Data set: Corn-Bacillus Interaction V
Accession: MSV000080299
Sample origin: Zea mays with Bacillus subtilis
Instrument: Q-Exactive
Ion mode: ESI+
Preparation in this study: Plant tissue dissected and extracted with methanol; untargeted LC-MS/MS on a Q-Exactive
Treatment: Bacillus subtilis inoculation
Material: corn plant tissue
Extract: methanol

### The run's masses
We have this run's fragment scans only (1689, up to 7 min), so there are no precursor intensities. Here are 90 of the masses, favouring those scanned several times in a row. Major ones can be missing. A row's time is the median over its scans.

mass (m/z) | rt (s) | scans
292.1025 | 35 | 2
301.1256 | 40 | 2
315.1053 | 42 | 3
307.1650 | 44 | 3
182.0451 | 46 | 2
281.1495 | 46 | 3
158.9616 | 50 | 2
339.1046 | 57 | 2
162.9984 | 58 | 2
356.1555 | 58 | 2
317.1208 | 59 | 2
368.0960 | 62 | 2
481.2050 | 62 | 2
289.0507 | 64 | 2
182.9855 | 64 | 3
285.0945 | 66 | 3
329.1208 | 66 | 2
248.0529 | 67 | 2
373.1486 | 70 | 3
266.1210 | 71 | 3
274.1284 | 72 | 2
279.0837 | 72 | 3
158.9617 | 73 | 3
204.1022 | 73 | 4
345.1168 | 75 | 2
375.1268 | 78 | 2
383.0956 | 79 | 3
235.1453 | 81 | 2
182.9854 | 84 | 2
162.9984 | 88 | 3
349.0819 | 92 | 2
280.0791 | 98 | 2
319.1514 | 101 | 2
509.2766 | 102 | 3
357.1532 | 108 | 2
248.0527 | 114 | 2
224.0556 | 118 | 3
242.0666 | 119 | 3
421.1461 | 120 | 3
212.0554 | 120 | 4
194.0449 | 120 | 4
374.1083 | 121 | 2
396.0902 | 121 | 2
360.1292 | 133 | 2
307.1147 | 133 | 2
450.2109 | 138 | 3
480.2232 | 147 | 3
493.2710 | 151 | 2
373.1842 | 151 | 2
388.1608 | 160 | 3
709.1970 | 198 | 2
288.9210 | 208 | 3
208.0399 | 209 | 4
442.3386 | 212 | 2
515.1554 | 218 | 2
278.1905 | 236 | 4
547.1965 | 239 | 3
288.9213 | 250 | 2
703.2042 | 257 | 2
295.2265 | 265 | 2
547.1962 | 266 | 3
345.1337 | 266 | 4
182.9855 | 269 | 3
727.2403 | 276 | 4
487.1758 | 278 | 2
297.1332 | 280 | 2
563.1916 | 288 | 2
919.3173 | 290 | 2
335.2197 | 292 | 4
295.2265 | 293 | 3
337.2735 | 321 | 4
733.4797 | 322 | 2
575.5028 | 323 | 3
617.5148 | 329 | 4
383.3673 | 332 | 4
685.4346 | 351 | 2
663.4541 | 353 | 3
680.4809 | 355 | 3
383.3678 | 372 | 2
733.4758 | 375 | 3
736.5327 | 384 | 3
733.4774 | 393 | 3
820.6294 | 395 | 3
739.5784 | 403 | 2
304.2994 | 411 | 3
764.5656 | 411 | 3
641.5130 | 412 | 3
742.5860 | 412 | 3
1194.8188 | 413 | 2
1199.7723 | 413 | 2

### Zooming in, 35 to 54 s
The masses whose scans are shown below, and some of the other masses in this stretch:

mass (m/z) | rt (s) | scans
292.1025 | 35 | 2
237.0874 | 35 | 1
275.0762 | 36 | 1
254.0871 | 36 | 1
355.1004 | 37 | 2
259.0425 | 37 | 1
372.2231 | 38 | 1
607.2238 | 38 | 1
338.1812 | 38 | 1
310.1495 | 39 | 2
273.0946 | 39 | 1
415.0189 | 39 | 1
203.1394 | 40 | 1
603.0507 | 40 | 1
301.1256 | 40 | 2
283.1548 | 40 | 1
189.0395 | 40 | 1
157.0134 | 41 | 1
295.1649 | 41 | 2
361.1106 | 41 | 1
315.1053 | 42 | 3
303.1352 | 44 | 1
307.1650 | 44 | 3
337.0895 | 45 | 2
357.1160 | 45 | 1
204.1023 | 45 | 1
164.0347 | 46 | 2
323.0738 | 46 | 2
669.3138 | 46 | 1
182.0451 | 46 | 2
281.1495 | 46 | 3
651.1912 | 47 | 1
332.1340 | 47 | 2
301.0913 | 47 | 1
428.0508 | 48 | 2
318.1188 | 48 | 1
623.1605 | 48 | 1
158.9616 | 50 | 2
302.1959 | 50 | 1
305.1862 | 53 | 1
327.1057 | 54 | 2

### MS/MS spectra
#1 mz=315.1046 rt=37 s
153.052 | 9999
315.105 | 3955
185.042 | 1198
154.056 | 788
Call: Likely formula C12H20O8 ([M+Na]+, ion C12H20NaO8+). A better scan would help confirm this.
Assigned peaks: 153.052 = C6H10NaO3+ (C6H10O5 lost); 185.042 = C6H10NaO5+ (C6H10O3 lost); 315.105 = C12H20NaO8+ precursor

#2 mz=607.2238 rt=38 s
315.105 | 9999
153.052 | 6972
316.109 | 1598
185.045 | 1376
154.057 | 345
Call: Appears at about the same time as scan 1, and the two masses fit one molecule, C12H20O8, as [M+Na]+ there and [2M+Na]+ here. That would make the ion C24H40NaO16+.
Assigned peaks: 153.052 = C6H10NaO3+; 185.045 = C8H9O5+; 315.105 = C12H20NaO8+

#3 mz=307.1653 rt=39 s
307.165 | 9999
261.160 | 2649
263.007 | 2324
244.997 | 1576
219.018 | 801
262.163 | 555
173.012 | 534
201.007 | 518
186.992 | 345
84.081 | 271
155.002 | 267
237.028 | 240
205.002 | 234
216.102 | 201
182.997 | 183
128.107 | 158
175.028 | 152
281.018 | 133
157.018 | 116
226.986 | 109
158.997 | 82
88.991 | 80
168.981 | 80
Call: Reads as calcium adduct ion (CaC10H27N4O4+).

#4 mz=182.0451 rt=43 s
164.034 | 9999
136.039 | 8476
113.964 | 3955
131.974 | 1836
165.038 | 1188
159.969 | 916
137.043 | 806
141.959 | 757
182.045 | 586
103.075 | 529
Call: [M+H]+ of C8H7NO4; probably DIBOA, O=C1C(O)Oc2ccccc2N1O or a near isomer.
Assigned peaks: 136.039 = C7H6NO2+ (CH2O2 lost); 164.034 = C8H6NO3+ (H2O lost); 182.045 = C8H8NO4+ precursor
Possible structures for C8H7NO4 [M+H]+ (probability): DIBOA, O=C1C(O)Oc2ccccc2N1O 0.47; O=C1Nc2ccc(O)cc2OC1O 0.04; none of these 0.49

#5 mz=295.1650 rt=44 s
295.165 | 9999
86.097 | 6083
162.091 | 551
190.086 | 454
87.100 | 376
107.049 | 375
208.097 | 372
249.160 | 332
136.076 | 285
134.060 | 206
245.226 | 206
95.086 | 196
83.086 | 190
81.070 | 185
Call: Ion formula probably C15H23N2O4+. Likely class: Carboxylic acids and derivatives.
Assigned peaks: 86.097 = C5H12N+; 107.049 = C7H7O+ (C8H16N2O3 lost); 136.076 = C8H10NO+ (C7H13NO3 lost); 162.091 = C10H12NO+ (C5H11NO3 lost); 190.086 = C11H12NO2+ (C4H11NO2 lost); 208.097 = C11H14NO3+ (C4H9NO lost); 249.160 = C14H21N2O2+ (CH2O2 lost); 295.165 = C15H23N2O4+ precursor
Possible structures for C15H22N2O4 [M+H]+ (probability): H-Leu-Tyr-OH, CC(C)CC(N)C(=O)NC(Cc1ccc(O)cc1)C(=O)O 0.15; Ile-Tyr, CCC(C)C(N)C(=O)NC(Cc1ccc(O)cc1)C(=O)O 0.05; none of these 0.80

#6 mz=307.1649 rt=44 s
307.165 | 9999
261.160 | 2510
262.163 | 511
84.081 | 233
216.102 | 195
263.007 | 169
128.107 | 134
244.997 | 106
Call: Ion formula probably C16H23N2O4+. A better scan would help confirm this.
Assigned peaks: 84.081 = C5H10N+; 128.107 = C7H14NO+ (C9H9NO3 lost); 216.102 = C13H14NO2+ (C3H9NO2 lost); 261.160 = C15H21N2O2+ (CH2O2 lost); 307.165 = C16H23N2O4+ precursor

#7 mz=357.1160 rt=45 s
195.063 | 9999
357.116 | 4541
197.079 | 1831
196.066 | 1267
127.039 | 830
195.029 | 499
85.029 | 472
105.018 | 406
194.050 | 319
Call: Likely formula C14H22O9 ([M+Na]+, ion C14H22NaO9+).
Assigned peaks: 85.029 = C4H5O2+; 105.018 = C3H5O4+; 127.039 = C6H7O3+; 195.029 = C9H7O5+; 195.063 = C8H12NaO4+ (C6H10O5 lost); 197.079 = C8H14NaO4+ (C6H8O5 lost); 357.116 = C14H22NaO9+ precursor

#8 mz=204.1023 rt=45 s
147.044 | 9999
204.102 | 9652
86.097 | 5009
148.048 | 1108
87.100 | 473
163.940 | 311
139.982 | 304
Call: The ion is C12H14NO2+.
Assigned peaks: 147.044 = C9H7O2+ (C3H7N lost); 204.102 = C12H14NO2+ precursor

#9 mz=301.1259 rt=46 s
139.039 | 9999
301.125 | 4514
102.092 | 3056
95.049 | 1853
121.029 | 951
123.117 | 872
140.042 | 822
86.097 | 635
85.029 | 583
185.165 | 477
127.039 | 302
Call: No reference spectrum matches. No formula scored well. By mass alone: 123.117 C9H15+, 102.092 C5H12NO+, 95.049 C6H7O+, 86.097 C5H12N+, 85.029 C4H5O2+.

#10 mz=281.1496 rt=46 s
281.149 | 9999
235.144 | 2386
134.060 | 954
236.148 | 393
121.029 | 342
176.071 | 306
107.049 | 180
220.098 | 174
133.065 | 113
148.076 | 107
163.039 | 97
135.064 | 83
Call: Ion formula probably C14H21N2O4+. Likely class: Carboxylic acids and derivatives.
Assigned peaks: 107.049 = C7H7O+ (C7H14N2O3 lost); 121.029 = C7H5O2+ (C7H16N2O2 lost); 133.065 = C9H9O+ (C5H12N2O3 lost); 134.060 = C8H8NO+ (C6H13NO3 lost); 148.076 = C9H10NO+ (C5H11NO3 lost); 163.039 = C9H7O3+ (C5H14N2O lost); 176.071 = C10H10NO2+ (C4H11NO2 lost); 220.098 = C12H14NO3+ (C2H7NO lost); 235.144 = C13H19N2O2+ (CH2O2 lost); 281.149 = C14H21N2O4+ precursor
Possible structures for C14H20N2O4 [M+H]+ (probability): CCC(C)C(N=Cc1c(CO)cnc(C)c1O)C(=O)O 0.17; Val-Tyr, CC(C)C(N)C(=O)NC(Cc1ccc(O)cc1)C(=O)O 0.03; none of these 0.80

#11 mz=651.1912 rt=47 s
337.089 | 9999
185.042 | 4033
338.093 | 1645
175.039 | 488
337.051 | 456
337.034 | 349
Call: The ion is C28H36NaO16+.
Assigned peaks: 175.039 = C10H7O3+; 185.042 = C6H10NaO5+; 337.089 = C14H18NaO8+

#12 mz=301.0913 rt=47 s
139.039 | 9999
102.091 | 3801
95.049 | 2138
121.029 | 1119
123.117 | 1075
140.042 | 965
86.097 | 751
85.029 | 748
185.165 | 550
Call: Likely formula C13H16O8 ([M+H]+, ion C13H17O8+). Likely class: Organooxygen compounds.
Assigned peaks: 85.029 = C4H5O2+; 95.049 = C6H7O+; 121.029 = C7H5O2+ (C6H12O6 lost); 123.117 = C9H15+ (C4H2O8 lost); 139.039 = C7H7O3+ (C6H10O5 lost)
Possible structures for C13H16O8 [M+H]+ (probability): Benzoic acid + 1O, O-Hex, O=C(O)c1ccc(OC2OC(CO)C(O)C(O)C2O)cc1 0.10; 1-(4-Hydroxybenzoyl)glucose, O=C(OC1OC(CO)C(O)C(O)C1O)c1ccc(O)cc1 0.09; none of these 0.81

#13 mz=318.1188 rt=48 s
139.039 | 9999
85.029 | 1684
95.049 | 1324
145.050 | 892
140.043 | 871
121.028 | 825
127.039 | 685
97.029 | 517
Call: Elutes with scan 12, and together they fit one molecule, C13H16O8, as [M+H]+ there and [M+NH4]+ here. [M+NH4]+ of C13H16O8; a weak lead is Benzoic acid + 1O, O-Hex, O=C(O)c1ccc(OC2OC(CO)C(O)C(O)C2O)cc1 or something close to it. Likely class: Organooxygen compounds.
Assigned peaks: 85.029 = C4H5O2+; 95.049 = C6H7O+; 97.029 = C5H5O2+; 121.028 = C7H5O2+ (C6H15NO6 lost); 127.039 = C6H7O3+ (C7H13NO5 lost); 139.039 = C7H7O3+ (C6H13NO5 lost); 145.050 = C6H9O4+ (C7H11NO4 lost)
Possible structures for C13H16O8 [M+NH4]+ (probability): Benzoic acid + 1O, O-Hex, O=C(O)c1ccc(OC2OC(CO)C(O)C(O)C2O)cc1 0.14; glucosyl salicylate, O=C(OC1OC(CO)C(O)C(O)C1O)c1ccccc1O 0.04; 1-(4-Hydroxybenzoyl)glucose, O=C(OC1OC(CO)C(O)C(O)C1O)c1ccc(O)cc1 0.04; none of these 0.78

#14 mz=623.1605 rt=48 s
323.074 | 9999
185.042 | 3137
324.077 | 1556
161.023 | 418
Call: Appears at about the same time as scan 13, and the two masses fit one molecule, C13H16O8, as [M+NH4]+ there and [2M+Na]+ here. So this ion is probably C26H32NaO16+.
Assigned peaks: 161.023 = C9H5O3+; 185.042 = C6H10NaO5+; 323.074 = C13H16NaO8+

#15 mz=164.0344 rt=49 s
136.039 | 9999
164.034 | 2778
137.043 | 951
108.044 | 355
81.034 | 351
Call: Elutes with scan 4, and the two masses fit one molecule, C8H7NO4, as [M+H]+ there and [M+H-H2O]+ here. That would make the ion C8H6NO3+.
Assigned peaks: 136.039 = C7H6NO2+ (CO lost); 164.034 = C8H6NO3+ precursor
Possible structures for C8H5NO3 [M+H]+ (probability): 6-hydroxy-1,3-benzoxazole-2-carbaldehyde, O=Cc1nc2ccc(O)cc2o1 0.24; 5-hydroxy-1,3-benzoxazole-2-carbaldehyde, O=Cc1nc2cc(O)ccc2o1 0.12; none of these 0.64

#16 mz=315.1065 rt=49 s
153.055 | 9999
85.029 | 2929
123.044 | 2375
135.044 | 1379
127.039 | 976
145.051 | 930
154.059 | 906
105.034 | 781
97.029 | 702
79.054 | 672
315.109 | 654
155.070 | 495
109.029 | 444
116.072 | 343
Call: Ion formula probably C14H19O8+. This ion alone may not settle the call.
Assigned peaks: 79.054 = C6H7+; 85.029 = C4H5O2+; 97.029 = C5H5O2+; 105.034 = C7H5O+; 109.029 = C6H5O2+; 123.044 = C7H7O2+ (C7H12O6 lost); 127.039 = C6H7O3+ (C8H12O5 lost); 135.044 = C8H7O2+ (C6H12O6 lost); 153.055 = C8H9O3+ (C6H10O5 lost); 155.070 = C8H11O3+ (C6H8O5 lost); 315.109 = C14H19O8+ precursor

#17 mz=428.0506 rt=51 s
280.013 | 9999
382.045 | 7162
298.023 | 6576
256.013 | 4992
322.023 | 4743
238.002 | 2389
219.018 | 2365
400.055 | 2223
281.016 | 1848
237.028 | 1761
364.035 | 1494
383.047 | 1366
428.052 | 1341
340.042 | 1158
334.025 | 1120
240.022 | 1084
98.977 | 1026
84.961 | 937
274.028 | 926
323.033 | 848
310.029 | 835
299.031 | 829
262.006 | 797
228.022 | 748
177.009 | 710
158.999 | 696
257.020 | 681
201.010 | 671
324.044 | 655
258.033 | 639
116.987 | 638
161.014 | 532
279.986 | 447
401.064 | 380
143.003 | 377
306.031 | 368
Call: Likely metal adduct ion.

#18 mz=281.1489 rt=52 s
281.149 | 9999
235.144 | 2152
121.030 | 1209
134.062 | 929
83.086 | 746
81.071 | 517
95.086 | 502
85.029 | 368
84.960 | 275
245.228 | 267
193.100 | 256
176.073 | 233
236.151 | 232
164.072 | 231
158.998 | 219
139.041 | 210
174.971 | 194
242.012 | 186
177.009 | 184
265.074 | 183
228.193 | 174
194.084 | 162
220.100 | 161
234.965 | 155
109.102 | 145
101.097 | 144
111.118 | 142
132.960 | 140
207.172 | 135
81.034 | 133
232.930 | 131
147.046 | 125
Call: Ion formula probably C14H21N2O4+. A better scan would help confirm this.
Assigned peaks: 81.034 = C5H5O+; 81.071 = C6H9+; 83.086 = C6H11+ (C8H10N2O4 lost); 85.029 = C4H5O2+ (C10H16N2O2 lost); 95.086 = C7H11+ (C7H10N2O4 lost); 101.097 = C6H13O+ (C8H8N2O3 lost); 111.118 = C8H15+ (C6H6N2O4 lost); 235.144 = C13H19N2O2+ (CH2O2 lost); 236.151 = C13H20N2O2+•; 281.149 = C14H21N2O4+ precursor
Possible structures for C14H20N2O4 [M+H]+ (probability): CCC(C)C(N=Cc1c(CO)cnc(C)c1O)C(=O)O 0.13; none of these 0.87

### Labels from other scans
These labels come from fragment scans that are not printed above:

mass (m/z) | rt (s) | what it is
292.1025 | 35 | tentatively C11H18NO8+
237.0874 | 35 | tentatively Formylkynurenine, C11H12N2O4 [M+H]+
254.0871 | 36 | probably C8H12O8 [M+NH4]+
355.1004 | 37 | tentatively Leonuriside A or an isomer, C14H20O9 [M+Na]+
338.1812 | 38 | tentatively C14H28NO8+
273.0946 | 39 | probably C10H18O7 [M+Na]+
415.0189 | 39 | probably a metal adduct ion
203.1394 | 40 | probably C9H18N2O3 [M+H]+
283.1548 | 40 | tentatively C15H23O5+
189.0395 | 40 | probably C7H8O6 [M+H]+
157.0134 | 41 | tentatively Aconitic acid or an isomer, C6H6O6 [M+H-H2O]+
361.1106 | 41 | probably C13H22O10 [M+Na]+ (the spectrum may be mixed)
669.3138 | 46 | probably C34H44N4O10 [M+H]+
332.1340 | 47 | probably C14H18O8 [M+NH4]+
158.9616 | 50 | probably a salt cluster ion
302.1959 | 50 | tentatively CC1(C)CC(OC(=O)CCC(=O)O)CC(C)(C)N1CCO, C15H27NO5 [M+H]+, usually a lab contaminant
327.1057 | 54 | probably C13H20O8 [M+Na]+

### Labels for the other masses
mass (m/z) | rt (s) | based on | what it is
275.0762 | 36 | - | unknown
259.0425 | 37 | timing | probably [M+Na]+ of the molecule that gives 254.0871 (C8H12O8)
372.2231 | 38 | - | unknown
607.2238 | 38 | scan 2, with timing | probably [2M+Na]+ of the molecule that gives 315.1053 (C12H20O8)
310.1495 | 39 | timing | probably [M+NH4]+ of the molecule that gives 315.1053 (C12H20O8)
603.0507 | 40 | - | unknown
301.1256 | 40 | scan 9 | unknown
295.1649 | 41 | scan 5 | tentatively C15H23N2O4+
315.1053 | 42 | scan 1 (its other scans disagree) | probably C12H20O8 [M+Na]+
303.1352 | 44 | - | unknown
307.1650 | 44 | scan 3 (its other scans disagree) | probably a calcium adduct ion
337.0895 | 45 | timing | probably [M+Na]+ of the molecule that gives 332.1340 (C14H18O8)
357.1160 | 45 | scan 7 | probably C14H22O9 [M+Na]+
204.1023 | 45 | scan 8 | C12H14NO2+
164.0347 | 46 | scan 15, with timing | probably [M+H-H2O]+ of the molecule that gives 182.0451 (likely DIBOA or an isomer)
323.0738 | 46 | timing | probably [M+Na]+ of the molecule that gives 318.1188 (tentatively Benzoic acid + 1O, O-Hex or an isomer)
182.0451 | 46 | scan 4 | likely DIBOA or an isomer, C8H7NO4 [M+H]+
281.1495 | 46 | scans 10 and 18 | tentatively C14H21N2O4+
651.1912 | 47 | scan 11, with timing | probably [2M+Na]+ of the molecule that gives 332.1340 (C14H18O8)
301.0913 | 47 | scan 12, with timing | probably [M+H]+ of the molecule that gives 318.1188 (tentatively Benzoic acid + 1O, O-Hex or an isomer)
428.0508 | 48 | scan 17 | probably a metal adduct ion
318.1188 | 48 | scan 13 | tentatively Benzoic acid + 1O, O-Hex or an isomer, C13H16O8 [M+NH4]+
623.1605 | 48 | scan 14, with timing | probably [2M+Na]+ of the molecule that gives 318.1188 (tentatively Benzoic acid + 1O, O-Hex or an isomer)
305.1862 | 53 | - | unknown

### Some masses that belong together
- At 36 s, 2 masses probably come from one molecule, C8H12O8: 254.0871 [M+NH4]+ and 259.0425 [M+Na]+.
- At 42 s, 3 masses probably come from one molecule, C12H20O8: 315.1053 [M+Na]+, 310.1495 [M+NH4]+ and 607.2238 [2M+Na]+.
- At 46 s, 2 masses probably come from one molecule, likely DIBOA or an isomer (C8H7NO4): 182.0451 [M+H]+ and 164.0347 [M+H-H2O]+.
- At 47 s, 3 masses probably come from one molecule, C14H18O8: 332.1340 [M+NH4]+, 337.0895 [M+Na]+ and 651.1912 [2M+Na]+.
- At 48 s, 4 masses probably come from one molecule, tentatively Benzoic acid + 1O, O-Hex or an isomer (C13H16O8): 318.1188 [M+NH4]+, 301.0913 [M+H]+, 323.0738 [M+Na]+ and 623.1605 [2M+Na]+.